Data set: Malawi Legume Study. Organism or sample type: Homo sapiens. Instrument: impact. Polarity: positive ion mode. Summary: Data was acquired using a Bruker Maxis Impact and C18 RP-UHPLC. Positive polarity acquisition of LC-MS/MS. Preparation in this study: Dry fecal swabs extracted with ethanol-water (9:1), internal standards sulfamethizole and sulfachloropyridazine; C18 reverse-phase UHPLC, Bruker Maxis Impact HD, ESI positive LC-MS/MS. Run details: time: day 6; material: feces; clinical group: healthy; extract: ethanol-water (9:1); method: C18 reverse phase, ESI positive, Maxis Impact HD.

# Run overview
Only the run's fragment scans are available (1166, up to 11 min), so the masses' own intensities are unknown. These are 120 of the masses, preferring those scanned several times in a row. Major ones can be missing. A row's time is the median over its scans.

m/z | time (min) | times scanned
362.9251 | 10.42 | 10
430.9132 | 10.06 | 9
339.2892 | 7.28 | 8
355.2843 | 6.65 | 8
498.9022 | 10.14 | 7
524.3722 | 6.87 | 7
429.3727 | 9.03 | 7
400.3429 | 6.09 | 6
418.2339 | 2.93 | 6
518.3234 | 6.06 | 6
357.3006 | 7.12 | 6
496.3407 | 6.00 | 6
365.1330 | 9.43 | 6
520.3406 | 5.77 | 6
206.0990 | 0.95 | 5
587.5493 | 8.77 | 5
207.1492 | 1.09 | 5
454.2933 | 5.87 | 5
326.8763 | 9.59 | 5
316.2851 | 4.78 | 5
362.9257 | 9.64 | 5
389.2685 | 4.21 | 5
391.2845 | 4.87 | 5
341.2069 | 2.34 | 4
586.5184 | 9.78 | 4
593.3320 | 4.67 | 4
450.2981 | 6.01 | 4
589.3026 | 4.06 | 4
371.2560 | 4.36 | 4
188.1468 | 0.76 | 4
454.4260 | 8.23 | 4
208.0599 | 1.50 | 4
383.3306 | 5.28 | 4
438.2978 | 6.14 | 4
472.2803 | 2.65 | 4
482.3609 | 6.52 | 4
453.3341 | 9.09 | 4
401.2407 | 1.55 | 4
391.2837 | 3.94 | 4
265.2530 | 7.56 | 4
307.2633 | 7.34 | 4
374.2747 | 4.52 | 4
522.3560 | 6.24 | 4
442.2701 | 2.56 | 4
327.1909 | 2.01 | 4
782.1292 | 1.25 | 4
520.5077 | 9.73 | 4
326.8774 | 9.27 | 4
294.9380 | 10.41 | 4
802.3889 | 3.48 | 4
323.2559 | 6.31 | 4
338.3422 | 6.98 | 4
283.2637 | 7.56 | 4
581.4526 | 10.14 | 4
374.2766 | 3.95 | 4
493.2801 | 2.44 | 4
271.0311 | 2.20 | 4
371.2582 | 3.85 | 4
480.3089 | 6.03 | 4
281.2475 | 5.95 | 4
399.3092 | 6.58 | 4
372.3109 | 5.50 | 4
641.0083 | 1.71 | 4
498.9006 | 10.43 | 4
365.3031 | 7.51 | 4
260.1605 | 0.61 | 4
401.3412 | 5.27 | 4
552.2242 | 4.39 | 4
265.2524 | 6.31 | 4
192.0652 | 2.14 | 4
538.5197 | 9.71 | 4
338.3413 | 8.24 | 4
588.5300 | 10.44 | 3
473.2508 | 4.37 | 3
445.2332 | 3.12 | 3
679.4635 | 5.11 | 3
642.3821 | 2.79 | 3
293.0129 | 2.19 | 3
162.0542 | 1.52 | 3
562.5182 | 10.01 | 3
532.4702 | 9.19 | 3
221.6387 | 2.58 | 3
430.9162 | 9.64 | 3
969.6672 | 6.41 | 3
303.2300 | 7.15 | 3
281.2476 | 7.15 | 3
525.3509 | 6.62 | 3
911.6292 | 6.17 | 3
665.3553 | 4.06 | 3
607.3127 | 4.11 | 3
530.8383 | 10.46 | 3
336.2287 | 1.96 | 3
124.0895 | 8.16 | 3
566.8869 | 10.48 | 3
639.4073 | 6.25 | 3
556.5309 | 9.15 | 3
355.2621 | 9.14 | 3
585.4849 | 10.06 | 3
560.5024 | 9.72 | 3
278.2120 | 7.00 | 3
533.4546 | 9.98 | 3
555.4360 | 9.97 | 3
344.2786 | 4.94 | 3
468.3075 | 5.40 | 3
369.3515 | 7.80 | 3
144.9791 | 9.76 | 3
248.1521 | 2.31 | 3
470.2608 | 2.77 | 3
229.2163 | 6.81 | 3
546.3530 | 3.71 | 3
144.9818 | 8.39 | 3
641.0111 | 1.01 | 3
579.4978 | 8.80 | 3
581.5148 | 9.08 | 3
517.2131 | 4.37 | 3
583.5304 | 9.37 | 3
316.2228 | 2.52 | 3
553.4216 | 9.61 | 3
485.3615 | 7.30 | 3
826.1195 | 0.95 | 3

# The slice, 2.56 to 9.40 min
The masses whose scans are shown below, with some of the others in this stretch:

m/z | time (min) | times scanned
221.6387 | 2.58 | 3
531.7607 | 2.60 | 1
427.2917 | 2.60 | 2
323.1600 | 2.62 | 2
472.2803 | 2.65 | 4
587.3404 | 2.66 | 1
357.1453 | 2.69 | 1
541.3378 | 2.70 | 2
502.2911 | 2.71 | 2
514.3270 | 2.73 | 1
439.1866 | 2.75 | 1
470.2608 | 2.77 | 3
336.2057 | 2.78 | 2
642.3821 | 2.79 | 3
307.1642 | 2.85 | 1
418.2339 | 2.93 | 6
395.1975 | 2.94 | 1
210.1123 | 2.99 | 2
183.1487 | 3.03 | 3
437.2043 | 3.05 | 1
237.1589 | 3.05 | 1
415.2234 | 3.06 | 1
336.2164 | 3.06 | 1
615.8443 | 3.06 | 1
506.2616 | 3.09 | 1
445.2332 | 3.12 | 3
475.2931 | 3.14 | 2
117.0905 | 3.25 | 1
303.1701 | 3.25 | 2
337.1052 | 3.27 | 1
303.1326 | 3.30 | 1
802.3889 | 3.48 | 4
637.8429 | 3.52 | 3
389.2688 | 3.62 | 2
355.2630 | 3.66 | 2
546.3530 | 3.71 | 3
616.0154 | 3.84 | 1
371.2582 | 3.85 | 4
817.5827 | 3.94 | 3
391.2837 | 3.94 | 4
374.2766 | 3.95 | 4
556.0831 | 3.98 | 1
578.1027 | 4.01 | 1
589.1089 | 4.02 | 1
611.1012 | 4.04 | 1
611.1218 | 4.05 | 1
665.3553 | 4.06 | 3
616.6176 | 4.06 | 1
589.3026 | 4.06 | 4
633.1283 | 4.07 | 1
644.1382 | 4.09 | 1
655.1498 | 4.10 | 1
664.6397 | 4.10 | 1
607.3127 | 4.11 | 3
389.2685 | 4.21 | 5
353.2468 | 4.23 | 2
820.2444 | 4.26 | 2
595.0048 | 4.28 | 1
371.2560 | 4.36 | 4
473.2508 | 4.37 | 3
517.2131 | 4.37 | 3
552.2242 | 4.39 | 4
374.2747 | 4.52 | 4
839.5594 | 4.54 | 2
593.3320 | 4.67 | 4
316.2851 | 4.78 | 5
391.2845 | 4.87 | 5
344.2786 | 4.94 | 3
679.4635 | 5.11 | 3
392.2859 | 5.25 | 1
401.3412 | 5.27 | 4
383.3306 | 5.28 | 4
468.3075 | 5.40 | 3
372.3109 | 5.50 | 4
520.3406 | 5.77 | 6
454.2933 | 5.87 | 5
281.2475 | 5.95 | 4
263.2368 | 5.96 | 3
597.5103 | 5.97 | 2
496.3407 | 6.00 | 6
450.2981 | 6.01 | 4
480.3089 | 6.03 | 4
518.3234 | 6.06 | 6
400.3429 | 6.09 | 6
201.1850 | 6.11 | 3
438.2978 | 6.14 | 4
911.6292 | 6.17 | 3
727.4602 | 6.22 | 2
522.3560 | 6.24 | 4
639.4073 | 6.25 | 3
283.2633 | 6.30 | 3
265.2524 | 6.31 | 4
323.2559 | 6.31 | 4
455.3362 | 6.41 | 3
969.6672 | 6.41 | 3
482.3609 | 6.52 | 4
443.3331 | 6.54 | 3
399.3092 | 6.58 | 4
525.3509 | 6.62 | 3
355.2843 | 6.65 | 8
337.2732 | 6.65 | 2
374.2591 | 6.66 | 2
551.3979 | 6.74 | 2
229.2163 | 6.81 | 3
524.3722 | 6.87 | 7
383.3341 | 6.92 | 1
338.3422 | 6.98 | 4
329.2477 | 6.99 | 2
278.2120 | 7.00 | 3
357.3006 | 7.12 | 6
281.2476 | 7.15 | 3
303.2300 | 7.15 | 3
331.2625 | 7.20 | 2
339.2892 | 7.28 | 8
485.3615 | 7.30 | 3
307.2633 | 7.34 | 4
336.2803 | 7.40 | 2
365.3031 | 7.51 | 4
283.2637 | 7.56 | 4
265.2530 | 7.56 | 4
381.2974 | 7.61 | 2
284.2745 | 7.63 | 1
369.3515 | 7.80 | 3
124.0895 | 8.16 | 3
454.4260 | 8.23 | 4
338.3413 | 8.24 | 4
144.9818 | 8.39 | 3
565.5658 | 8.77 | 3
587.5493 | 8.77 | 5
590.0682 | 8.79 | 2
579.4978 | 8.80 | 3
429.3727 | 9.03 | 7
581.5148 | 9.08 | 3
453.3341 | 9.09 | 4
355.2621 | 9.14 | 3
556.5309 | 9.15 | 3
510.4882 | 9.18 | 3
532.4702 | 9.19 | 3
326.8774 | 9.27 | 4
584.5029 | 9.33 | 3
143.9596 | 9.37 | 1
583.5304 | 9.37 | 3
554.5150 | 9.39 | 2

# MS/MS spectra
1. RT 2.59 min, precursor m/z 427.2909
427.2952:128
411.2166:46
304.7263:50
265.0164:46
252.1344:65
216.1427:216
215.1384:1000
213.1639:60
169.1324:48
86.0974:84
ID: Ion formula probably C21H39N4O5+. Estimated probability 0.57.
Annotated peaks: 427.2952 C21H39N4O5+ precursor; 252.1344 C12H18N3O3+ (loss of C9H21NO2); 215.1384 C10H19N2O3+; 213.1639 C16H21+; 86.0974 C5H12N+
Chance of each structure for C21H38N4O5 [M+H]+: CC(C)CC(NC(=O)C(N)C(C)C)C(=O)N1CCCC1C(=O)NC(C(=O)O)C(C)C, p=0.11; CCC(C)C(N)C(=O)NC(C(=O)N1CCCC1C(=O)NC(C(=O)O)C(C)C)C(C)C (in silico), p=0.04; something else, p=0.85

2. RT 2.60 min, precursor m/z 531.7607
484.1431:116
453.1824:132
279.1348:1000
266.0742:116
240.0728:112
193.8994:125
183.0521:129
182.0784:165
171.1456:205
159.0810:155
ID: No formula scored well. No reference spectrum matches.

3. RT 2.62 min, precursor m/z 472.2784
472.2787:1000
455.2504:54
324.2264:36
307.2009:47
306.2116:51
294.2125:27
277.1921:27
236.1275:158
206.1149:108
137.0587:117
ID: C26H38N3O5+; most likely C26H37N3O5 as [M+H]+. No structure assigned. A better scan would help confirm this. Estimated probability 0.86.
Annotated peaks: 472.2787 C26H38N3O5+ precursor; 324.2264 C17H30N3O3+ (loss of C9H8O2); 307.2009 C17H27N2O3+ (loss of C9H11NO2); 277.1921 C16H25N2O2+ (loss of C10H13NO3); 236.1275 C13H18NO3+; 137.0587 C6H7N3O+•

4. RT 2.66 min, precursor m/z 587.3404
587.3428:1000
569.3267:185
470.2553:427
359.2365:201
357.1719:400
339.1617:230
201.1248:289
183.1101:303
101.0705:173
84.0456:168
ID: Ion formula probably C26H47N6O9+. Estimated probability 0.55.
Annotated peaks: 569.3267 C26H45N6O8+ (loss of H2O); 470.2553 C25H34N4O5+•; 359.2365 C24H29N3+•; 357.1719 C10H25N6O8+; 339.1617 C10H23N6O7+; 101.0705 C4H9N2O+

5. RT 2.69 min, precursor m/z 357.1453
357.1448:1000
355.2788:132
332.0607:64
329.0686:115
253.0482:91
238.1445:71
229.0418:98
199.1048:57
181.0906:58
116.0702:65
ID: Ion formula probably C19H21N2O5+. A better scan would help confirm this.

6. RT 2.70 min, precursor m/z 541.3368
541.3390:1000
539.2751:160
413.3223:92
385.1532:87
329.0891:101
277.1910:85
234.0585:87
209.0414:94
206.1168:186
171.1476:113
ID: Ion formula probably C30H45N4O5+. A better scan would help confirm this.

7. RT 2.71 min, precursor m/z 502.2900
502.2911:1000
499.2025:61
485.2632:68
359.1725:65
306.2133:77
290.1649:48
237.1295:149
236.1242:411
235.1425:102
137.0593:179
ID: Ion formula probably C27H40N3O6+. A better scan would help confirm this. Estimated probability 0.79.
Annotated peaks: 502.2911 C27H40N3O6+ precursor; 485.2632 C27H37N2O6+ (loss of NH3); 359.1725 C20H25NO5+•; 236.1242 C8H18N3O5+; 137.0593 C8H9O2+

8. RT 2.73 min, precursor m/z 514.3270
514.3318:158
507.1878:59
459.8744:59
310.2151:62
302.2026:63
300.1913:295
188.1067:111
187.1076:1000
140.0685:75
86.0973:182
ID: Ion formula probably C29H44N3O5+. Estimated probability 0.58.
Annotated peaks: 514.3318 C29H44N3O5+ precursor; 310.2151 C21H28NO+; 300.1913 C14H26N3O4+; 188.1067 C12H14NO+; 187.1076 C8H15N2O3+; 86.0973 C5H12N+
Chance of each structure for C29H43N3O5 [M+H]+: NPD67, CC(=O)C1(O)CCC2C3CCC4=CC(=NOCC(=O)NC5CCCCNC5=O)CCC4(C)C3CCC21C, p=0.39; something else, p=0.61

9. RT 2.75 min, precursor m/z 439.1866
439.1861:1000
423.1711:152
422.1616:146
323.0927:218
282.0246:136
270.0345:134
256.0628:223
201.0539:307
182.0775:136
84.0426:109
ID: Ion formula probably C24H27N2O6+. A better scan would help confirm this.

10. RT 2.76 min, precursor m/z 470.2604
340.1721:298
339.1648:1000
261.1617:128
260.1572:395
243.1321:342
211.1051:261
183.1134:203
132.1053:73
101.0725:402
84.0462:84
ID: Ion formula probably C21H36N5O7+. Estimated probability 0.55.
Annotated peaks: 339.1648 C15H23N4O5+ (loss of C6H13NO2); 243.1321 C9H17N5O3+•; 183.1134 C9H15N2O2+

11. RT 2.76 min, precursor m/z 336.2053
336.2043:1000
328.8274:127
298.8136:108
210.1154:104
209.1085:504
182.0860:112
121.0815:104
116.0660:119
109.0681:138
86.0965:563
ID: Small ions: 86.0965 C5H12N+. Commonly read as 86.0965 (leucine or isoleucine immonium), though other structures fit. No formula scored well. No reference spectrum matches.

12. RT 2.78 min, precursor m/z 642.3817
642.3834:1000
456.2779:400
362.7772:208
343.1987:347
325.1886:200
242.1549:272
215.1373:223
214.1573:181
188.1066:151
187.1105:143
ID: C29H52N7O9+; most likely C29H51N7O9 as [M+H]+. No structure assigned. A better scan would help confirm this. Estimated probability 0.89.
Annotated peaks: 642.3834 C29H52N7O9+ precursor; 456.2779 C16H38N7O8+ (loss of C13H14O); 343.1987 C15H27N4O5+; 242.1549 C16H20NO+; 188.1066 C12H14NO+; 187.1105 C11H13N3+•

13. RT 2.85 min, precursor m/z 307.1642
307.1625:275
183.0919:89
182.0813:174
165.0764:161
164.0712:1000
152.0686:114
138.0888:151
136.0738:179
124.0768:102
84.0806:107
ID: C16H23N2O4+; most likely C16H22N2O4 as [M+H]+. No structure assigned. A better scan would help confirm this. Estimated probability 0.77.
Annotated peaks: 307.1625 C16H23N2O4+ precursor; 182.0813 C9H12NO3+ (loss of C7H11NO); 164.0712 C9H10NO2+ (loss of C7H13NO2); 84.0806 C5H10N+

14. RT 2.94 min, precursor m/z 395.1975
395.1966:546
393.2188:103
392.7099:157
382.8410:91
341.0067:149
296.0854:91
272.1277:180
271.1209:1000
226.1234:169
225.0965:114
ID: Ion formula probably C23H27N2O4+. A better scan would help confirm this. Estimated probability 0.78.
Annotated peaks: 395.1966 C23H27N2O4+ precursor; 272.1277 C16H18NO3+ (loss of C7H9NO); 271.1209 C16H17NO3+•; 226.1234 C15H16NO+ (loss of C8H11NO3)

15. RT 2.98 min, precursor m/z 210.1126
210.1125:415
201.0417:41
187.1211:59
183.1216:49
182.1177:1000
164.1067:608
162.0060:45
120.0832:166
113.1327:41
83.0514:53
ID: Composition C11H16NO3+; not identified further. A better scan would help confirm this. Estimated probability 0.96.
Annotated peaks: 210.1125 C11H16NO3+ precursor; 182.1177 C10H16NO2+ (loss of CO); 164.1067 C10H14NO+ (loss of CH2O2)

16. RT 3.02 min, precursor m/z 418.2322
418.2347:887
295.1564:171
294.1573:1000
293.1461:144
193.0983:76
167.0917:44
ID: Ion formula probably C23H28N7O+. A better scan would help confirm this. Estimated probability 0.72.
Annotated peaks: 418.2347 C23H28N7O+ precursor; 295.1564 C17H19N4O+ (loss of C6H9N3); 294.1573 C16H18N6+•
Chance of each structure for C23H27N7O [M+H]+: O=C1NCC2(CCCC2)n2c1cc1cnc(Nc3ccc(N4CCCCC4)cn3)nc12, p=0.13; [C-]#[N+]c1c(C2CCNCC2)cc(Nc2cc(C)[nH]n2)nc1NCCOc1ccccc1, p=0.05; something else, p=0.82

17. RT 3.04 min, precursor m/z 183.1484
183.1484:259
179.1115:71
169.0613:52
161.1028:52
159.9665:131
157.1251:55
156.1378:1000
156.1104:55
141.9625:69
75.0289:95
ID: C10H19N2O+; most likely C10H18N2O as [M+H]+. No structure assigned. A better scan would help confirm this. Estimated probability 0.89.
Annotated peaks: 183.1484 C10H19N2O+ precursor; 156.1378 C9H18NO+ (loss of HCN)

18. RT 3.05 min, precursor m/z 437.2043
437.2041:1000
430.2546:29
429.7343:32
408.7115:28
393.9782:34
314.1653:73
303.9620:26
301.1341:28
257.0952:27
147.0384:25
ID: Ion formula probably C23H30N2NaO5+. A better scan would help confirm this.

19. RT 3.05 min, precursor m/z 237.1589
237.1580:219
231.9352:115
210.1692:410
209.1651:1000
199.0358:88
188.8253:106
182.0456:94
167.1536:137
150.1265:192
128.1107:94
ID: Ion formula probably C13H21N2O2+. Estimated probability 0.55.
Annotated peaks: 237.1580 C13H21N2O2+ precursor; 209.1651 C12H21N2O+ (loss of CO); 167.1536 C10H19N2+ (loss of C3H2O2)

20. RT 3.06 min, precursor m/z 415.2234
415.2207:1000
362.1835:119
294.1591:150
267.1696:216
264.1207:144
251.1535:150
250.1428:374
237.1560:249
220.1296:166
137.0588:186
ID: Ion formula probably C23H31N2O5+. A better scan would help confirm this.

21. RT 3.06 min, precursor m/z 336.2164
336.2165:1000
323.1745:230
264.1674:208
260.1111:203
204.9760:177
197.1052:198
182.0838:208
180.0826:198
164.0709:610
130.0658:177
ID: C19H30NO4+; most likely C19H29NO4 as [M+H]+. No structure assigned. Some main peaks are unassigned, so the spectrum may be mixed.

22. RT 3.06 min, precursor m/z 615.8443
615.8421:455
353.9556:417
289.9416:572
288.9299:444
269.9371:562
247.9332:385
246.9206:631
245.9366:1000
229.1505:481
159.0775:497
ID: Reads as inorganic or metal-containing ion. Estimated probability 0.65.

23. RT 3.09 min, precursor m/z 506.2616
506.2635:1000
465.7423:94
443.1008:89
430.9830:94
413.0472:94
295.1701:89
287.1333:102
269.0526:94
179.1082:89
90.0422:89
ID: Ion formula probably C27H37N3NaO5+. This ion alone may not settle the call.

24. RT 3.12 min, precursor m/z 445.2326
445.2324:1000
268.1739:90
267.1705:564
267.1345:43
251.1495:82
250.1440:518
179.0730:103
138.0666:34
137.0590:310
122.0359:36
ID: Tentatively JBIR-94, COc1cc(CCC(=O)NCCCCNC(=O)CCc2ccc(O)c(OC)c2)ccc1O (C24H32N2O6, [M+H]+). Estimated probability 0.64. Class: Phenols.
Annotated peaks: 445.2324 C24H33N2O6+ precursor; 267.1705 C14H23N2O3+ (loss of C10H10O3); 267.1345 C13H19N2O4+ (loss of C11H14O2); 250.1440 C14H20NO3+ (loss of C10H13NO3); 179.0730 C13H9N+•; 137.0590 C8H9O2+
Chance of each structure for C24H32N2O6 [M+H]+: JBIR-94, COc1cc(CCC(=O)NCCCCNC(=O)CCc2ccc(O)c(OC)c2)ccc1O, p=0.64; something else, p=0.36

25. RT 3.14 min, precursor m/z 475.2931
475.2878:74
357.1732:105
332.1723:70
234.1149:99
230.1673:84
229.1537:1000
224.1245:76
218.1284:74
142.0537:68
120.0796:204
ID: Ion formula probably C25H39N4O5+. A better scan would help confirm this. Estimated probability 0.73.
Annotated peaks: 475.2878 C25H39N4O5+ precursor; 229.1537 C11H21N2O3+; 224.1245 C7H18N3O5+; 218.1284 C12H16N3O+

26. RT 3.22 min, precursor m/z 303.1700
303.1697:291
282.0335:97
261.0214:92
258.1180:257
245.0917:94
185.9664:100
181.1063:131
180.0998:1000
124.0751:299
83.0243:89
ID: Ion formula probably C17H23N2O3+. Some main peaks are unassigned, so the spectrum may be mixed.

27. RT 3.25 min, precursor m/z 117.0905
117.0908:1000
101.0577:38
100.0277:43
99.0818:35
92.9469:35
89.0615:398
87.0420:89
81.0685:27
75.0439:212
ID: Composition C6H13O2+; not identified further. A better scan would help confirm this.

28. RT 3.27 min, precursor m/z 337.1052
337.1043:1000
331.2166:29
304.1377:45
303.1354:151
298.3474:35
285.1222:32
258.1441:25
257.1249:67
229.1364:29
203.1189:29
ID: Ion formula probably C18H18NaO5+. This ion alone may not settle the call.

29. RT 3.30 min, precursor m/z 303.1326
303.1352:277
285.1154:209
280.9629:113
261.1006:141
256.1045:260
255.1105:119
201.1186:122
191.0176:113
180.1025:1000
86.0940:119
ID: Ion formula probably C16H19N2O4+. A better scan would help confirm this.

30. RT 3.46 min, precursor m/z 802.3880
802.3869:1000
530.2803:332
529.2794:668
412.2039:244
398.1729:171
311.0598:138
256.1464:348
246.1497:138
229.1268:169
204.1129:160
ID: C40H52N9O9+; most likely C40H51N9O9 as [M+H]+. No structure assigned. A better scan would help confirm this. Estimated probability 0.90.
Annotated peaks: 802.3869 C40H52N9O9+ precursor; 246.1497 C15H20NO2+; 204.1129 C11H14N3O+

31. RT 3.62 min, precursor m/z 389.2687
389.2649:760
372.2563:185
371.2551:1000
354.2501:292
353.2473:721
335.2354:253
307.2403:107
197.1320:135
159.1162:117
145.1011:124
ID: Mass differences fit 2 H2O to 353.2473. Small ions: 159.1162 C12H15+, 145.1011 C11H13+. No formula scored well. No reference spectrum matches.

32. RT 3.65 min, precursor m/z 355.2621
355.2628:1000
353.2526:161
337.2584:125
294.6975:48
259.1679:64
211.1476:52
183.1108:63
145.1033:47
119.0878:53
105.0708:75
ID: Composition C24H35O2+; not identified further. A better scan would help confirm this.

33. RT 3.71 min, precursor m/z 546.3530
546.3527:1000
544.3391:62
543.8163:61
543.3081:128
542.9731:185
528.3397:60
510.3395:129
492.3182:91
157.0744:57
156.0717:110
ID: Ion formula probably C30H48N3O6+.

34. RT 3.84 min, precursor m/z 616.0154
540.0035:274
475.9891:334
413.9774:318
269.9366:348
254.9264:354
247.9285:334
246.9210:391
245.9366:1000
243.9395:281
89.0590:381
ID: Reads as inorganic or metal-containing ion. Estimated probability 0.65.

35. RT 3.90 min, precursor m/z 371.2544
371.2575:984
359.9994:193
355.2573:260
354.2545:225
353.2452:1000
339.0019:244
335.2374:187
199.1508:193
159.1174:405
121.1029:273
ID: Mass differences fit H2O to 353.2452. Ranked ion formulas (unconfirmed): C19H35N2O5+, score 0.73. Top candidate: [M+H]+ of C19H34N2O5. Under C19H35N2O5+: fragment formulas: 353.2452 C19H33N2O4+, 159.1174 C12H15+. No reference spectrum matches.

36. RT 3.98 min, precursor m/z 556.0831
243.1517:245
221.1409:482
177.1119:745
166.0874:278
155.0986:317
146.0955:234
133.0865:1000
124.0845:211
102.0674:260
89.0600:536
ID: Small ions: 166.0874 C9H12NO2+, 133.0865 C6H13O3+, 89.0600 C4H9O2+. Commonly read as 133.0865 (polyethylene glycol unit), 89.0600 (polyethylene glycol unit), though other structures fit. No formula scored well. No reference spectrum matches.

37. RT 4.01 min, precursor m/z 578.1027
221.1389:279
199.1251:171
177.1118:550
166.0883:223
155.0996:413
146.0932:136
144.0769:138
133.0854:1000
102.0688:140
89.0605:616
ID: Small ions: 89.0605 C4H9O2+. Commonly read as 89.0605 (polyethylene glycol unit), though other structures fit. No formula scored well. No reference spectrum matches.

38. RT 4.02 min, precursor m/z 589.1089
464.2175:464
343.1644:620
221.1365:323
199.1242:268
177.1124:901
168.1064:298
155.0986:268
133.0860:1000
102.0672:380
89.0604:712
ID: Small ions: 89.0604 C4H9O2+. Commonly read as 89.0604 (polyethylene glycol unit), though other structures fit. No formula scored well. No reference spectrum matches.

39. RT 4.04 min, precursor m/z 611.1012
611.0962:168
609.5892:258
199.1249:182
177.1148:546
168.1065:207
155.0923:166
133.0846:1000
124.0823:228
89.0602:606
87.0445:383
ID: Small ions: 155.0923 C6H11N4O+, 89.0602 C4H9O2+, 87.0445 C4H7O2+. Commonly read as 89.0602 (polyethylene glycol unit), though other structures fit. No formula scored well. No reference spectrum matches.

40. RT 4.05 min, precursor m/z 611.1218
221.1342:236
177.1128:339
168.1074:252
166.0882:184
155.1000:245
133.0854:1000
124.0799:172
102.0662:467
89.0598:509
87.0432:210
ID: Small ions: 89.0598 C4H9O2+, 87.0432 C4H7O2+. Commonly read as 89.0598 (polyethylene glycol unit), though other structures fit. No formula scored well. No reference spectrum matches.

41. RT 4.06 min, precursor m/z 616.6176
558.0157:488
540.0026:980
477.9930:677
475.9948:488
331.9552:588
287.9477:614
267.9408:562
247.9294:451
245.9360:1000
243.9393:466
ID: Reads as inorganic or metal-containing ion. A better scan would help confirm this. Estimated probability 0.75.

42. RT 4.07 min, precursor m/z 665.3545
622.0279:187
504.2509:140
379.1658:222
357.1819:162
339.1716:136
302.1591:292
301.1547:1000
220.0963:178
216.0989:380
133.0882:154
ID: Tentatively Fenebrutinib, CC1CN(C2COC2)CCN1c1ccc(Nc2cc(-c3ccnc(N4CCn5c(cc6c5CC(C)(C)C6)C4=O)c3CO)cn(C)c2=O)nc1 (C37H44N8O4, [M+H]+). A better scan would help confirm this. Estimated probability 0.52.
Annotated peaks: 339.1716 C20H23N2O3+; 301.1547 C17H21N2O3+; 220.0963 C12H14NO3+
Chance of each structure for C37H44N8O4 [M+H]+: Fenebrutinib, CC1CN(C2COC2)CCN1c1ccc(Nc2cc(-c3ccnc(N4CCn5c(cc6c5CC(C)(C)C6)C4=O)c3CO)cn(C)c2=O)nc1, p=0.52; something else, p=0.48

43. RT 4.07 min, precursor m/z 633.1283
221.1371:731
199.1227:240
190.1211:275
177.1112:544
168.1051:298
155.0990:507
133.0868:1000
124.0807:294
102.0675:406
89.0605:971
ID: Small ions: 133.0868 C6H13O3+, 89.0605 C4H9O2+. Commonly read as 133.0868 (polyethylene glycol unit), 89.0605 (polyethylene glycol unit), though other structures fit. No formula scored well. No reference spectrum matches.

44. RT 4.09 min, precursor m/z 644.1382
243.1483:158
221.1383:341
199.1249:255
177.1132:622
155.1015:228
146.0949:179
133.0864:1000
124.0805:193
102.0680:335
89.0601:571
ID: Small ions: 133.0864 C6H13O3+, 89.0601 C4H9O2+. Commonly read as 133.0864 (polyethylene glycol unit), 89.0601 (polyethylene glycol unit), though other structures fit. No formula scored well. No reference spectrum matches.

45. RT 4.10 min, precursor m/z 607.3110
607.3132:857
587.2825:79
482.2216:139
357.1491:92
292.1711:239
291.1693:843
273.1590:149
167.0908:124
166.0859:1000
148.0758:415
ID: Ion formula probably C33H43N4O7+. Estimated probability 0.88. Class: Tetrapyrroles and derivatives.
Annotated peaks: 607.3132 C33H43N4O7+ precursor; 482.2216 C30H30N2O4+•; 357.1491 C24H21O3+; 291.1693 C16H23N2O3+; 273.1590 C16H21N2O2+; 166.0859 C9H12NO2+; 148.0758 C9H10NO+

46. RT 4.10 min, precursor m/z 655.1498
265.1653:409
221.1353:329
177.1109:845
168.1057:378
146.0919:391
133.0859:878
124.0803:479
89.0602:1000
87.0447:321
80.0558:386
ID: Small ions: 146.0919 C5H12N3O2+, 89.0602 C4H9O2+, 87.0447 C4H7O2+. Commonly read as 89.0602 (polyethylene glycol unit), though other structures fit. No formula scored well. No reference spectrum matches.

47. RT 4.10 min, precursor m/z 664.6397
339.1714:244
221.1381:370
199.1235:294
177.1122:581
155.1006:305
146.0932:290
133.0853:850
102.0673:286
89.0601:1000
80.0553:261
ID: Small ions: 89.0601 C4H9O2+. Commonly read as 89.0601 (polyethylene glycol unit), though other structures fit. No formula scored well. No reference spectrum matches.

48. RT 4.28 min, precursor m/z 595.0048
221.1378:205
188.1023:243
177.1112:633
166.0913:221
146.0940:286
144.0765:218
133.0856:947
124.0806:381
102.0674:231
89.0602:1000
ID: Small ions: 144.0765 C5H10N3O2+, 89.0602 C4H9O2+. Commonly read as 89.0602 (polyethylene glycol unit), though other structures fit. No formula scored well. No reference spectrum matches.

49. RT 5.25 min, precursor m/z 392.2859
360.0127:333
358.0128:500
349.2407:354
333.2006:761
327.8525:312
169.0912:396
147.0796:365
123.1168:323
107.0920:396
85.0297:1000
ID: Small ions: 123.1168 C9H15+. No formula scored well. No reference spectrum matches.

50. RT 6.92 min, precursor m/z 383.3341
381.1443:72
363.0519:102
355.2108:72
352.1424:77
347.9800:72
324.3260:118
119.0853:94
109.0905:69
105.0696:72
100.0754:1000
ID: Small ions: 119.0853 C9H11+, 105.0696 C8H9+. No formula scored well. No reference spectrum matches.

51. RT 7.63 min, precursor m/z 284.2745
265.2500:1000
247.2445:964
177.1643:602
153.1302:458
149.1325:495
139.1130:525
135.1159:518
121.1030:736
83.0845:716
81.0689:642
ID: No formula scored well. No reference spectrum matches.

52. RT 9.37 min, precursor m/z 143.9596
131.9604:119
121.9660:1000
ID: Reads as inorganic or metal-containing ion. Estimated probability 0.80.

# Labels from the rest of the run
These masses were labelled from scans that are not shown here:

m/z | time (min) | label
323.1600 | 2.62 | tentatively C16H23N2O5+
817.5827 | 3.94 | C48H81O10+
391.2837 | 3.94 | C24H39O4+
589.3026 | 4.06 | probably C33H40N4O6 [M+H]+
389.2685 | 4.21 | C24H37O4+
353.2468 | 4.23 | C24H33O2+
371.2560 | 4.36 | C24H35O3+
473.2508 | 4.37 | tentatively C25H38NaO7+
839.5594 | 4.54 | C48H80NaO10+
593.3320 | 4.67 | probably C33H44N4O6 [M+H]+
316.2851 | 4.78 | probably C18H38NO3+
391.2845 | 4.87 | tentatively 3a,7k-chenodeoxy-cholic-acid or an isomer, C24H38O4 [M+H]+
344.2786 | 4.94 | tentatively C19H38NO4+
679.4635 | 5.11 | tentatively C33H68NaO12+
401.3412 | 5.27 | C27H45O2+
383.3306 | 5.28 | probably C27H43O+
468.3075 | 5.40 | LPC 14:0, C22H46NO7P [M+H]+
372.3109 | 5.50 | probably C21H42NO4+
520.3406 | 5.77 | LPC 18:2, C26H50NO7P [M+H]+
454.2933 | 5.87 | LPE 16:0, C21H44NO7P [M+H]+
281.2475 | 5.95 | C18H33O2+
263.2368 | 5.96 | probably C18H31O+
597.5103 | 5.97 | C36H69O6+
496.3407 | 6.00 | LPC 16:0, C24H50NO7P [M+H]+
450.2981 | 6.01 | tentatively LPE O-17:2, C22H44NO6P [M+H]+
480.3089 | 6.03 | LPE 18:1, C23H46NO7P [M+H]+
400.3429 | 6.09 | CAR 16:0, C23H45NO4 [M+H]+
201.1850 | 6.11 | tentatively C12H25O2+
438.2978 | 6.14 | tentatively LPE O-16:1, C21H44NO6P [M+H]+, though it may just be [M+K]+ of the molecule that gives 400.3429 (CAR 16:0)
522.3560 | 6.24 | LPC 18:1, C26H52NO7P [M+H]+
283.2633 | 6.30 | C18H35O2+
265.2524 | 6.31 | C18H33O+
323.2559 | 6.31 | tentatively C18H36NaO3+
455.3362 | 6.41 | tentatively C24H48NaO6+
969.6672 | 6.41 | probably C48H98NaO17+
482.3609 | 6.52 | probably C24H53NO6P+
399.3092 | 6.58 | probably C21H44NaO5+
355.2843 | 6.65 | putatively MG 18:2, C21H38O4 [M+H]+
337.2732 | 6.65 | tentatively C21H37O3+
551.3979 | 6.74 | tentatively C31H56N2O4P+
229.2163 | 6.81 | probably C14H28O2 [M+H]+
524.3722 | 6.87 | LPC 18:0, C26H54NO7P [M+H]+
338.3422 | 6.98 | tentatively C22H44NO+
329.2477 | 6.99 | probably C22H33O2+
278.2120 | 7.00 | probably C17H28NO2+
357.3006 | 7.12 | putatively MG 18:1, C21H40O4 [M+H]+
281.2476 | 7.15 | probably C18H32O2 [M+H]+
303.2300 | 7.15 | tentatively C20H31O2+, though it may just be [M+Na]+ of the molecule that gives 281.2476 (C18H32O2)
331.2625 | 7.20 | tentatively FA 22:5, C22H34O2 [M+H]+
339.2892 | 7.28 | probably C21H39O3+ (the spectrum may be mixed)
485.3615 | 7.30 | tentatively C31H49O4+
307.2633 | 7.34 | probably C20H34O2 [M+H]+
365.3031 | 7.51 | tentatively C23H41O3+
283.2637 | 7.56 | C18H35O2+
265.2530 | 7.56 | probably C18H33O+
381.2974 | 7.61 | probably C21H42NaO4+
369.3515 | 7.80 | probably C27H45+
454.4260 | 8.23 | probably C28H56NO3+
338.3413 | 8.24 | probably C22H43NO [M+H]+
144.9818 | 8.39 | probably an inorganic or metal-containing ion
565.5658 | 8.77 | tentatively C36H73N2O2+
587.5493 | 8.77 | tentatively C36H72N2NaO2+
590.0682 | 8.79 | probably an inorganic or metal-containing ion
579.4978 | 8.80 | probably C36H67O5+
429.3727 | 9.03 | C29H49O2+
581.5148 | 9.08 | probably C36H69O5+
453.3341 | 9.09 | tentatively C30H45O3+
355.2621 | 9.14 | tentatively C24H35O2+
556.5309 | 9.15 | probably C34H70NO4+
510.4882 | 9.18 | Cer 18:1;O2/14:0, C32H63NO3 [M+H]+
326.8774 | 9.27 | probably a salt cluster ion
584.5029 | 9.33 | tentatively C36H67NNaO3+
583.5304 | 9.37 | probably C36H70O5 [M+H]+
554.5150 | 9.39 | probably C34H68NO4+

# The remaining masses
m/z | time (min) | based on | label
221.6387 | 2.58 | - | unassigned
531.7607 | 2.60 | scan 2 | unassigned
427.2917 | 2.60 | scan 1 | tentatively C21H39N4O5+
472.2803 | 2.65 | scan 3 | probably C26H37N3O5 [M+H]+
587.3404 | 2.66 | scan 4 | tentatively C26H47N6O9+
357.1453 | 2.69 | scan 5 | tentatively C19H21N2O5+
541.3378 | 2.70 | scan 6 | tentatively C30H45N4O5+
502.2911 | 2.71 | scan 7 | tentatively C27H40N3O6+
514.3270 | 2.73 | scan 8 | tentatively C29H44N3O5+
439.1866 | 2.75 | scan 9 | tentatively C24H27N2O6+
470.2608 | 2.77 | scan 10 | tentatively C21H36N5O7+
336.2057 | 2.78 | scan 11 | unassigned
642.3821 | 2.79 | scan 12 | probably C29H51N7O9 [M+H]+
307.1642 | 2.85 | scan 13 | probably C16H22N2O4 [M+H]+
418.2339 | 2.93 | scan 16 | tentatively C23H28N7O+
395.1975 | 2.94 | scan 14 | tentatively C23H27N2O4+
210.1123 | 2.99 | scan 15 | probably C11H16NO3+
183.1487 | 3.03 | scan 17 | probably C10H18N2O [M+H]+
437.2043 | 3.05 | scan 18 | tentatively C23H30N2NaO5+
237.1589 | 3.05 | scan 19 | tentatively C13H21N2O2+
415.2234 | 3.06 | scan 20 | tentatively C23H31N2O5+
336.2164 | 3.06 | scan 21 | probably C19H29NO4 [M+H]+ (the spectrum may be mixed)
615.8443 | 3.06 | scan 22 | probably an inorganic or metal-containing ion
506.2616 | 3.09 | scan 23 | tentatively C27H37N3NaO5+
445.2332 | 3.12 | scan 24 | tentatively JBIR-94, C24H32N2O6 [M+H]+
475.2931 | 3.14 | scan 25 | tentatively C25H39N4O5+
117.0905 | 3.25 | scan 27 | probably C6H13O2+
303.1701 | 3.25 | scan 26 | tentatively C17H23N2O3+ (the spectrum may be mixed)
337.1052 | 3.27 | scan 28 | tentatively C18H18NaO5+
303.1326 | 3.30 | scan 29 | tentatively C16H19N2O4+
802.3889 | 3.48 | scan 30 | probably C40H51N9O9 [M+H]+
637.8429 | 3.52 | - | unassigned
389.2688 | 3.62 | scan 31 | unassigned
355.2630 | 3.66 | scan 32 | probably C24H35O2+
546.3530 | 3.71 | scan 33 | tentatively C30H48N3O6+
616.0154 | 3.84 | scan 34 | probably an inorganic or metal-containing ion
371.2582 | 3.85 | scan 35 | unassigned
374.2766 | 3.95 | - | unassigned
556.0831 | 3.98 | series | probably an ethoxylated polymer, one of a series with steps of C2H4O
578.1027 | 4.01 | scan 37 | unassigned
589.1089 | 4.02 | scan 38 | unassigned
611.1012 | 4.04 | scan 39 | unassigned
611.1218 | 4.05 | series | probably an ethoxylated polymer, one of a series with steps of C2H4O
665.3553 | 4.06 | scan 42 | tentatively Fenebrutinib, C37H44N8O4 [M+H]+
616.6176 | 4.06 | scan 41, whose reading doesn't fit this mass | unassigned
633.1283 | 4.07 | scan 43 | unassigned
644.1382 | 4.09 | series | probably an ethoxylated polymer, one of a series with steps of C2H4O
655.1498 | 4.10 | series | probably an ethoxylated polymer, one of a series with steps of C2H4O
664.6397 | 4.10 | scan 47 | unassigned
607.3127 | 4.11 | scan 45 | tentatively C33H43N4O7+
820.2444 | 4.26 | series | probably an ethoxylated polymer, one of a series with steps of C2H4O
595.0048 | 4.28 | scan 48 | unassigned
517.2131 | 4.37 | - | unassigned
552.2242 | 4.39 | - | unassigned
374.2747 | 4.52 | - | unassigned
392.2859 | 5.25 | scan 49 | unassigned
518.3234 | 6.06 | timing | probably [M+Na]+ of the molecule that gives 496.3407 (LPC 16:0)
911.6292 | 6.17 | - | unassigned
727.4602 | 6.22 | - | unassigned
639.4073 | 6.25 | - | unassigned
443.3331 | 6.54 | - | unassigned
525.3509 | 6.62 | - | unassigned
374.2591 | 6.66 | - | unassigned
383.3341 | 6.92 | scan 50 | unassigned
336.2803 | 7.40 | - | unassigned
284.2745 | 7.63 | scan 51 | unassigned
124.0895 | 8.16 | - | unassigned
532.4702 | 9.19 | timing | probably [M+Na]+ of the molecule that gives 510.4882 (Cer 18:1;O2/14:0)
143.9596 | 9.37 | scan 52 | probably an inorganic or metal-containing ion

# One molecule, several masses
- At 6.00 min, 2 masses probably come from one molecule, LPC 16:0 (C24H50NO7P): 496.3407 [M+H]+ and 518.3234 [M+Na]+.
- At 9.18 min, 2 masses probably come from one molecule, Cer 18:1;O2/14:0 (C32H63NO3): 510.4882 [M+H]+ and 532.4702 [M+Na]+.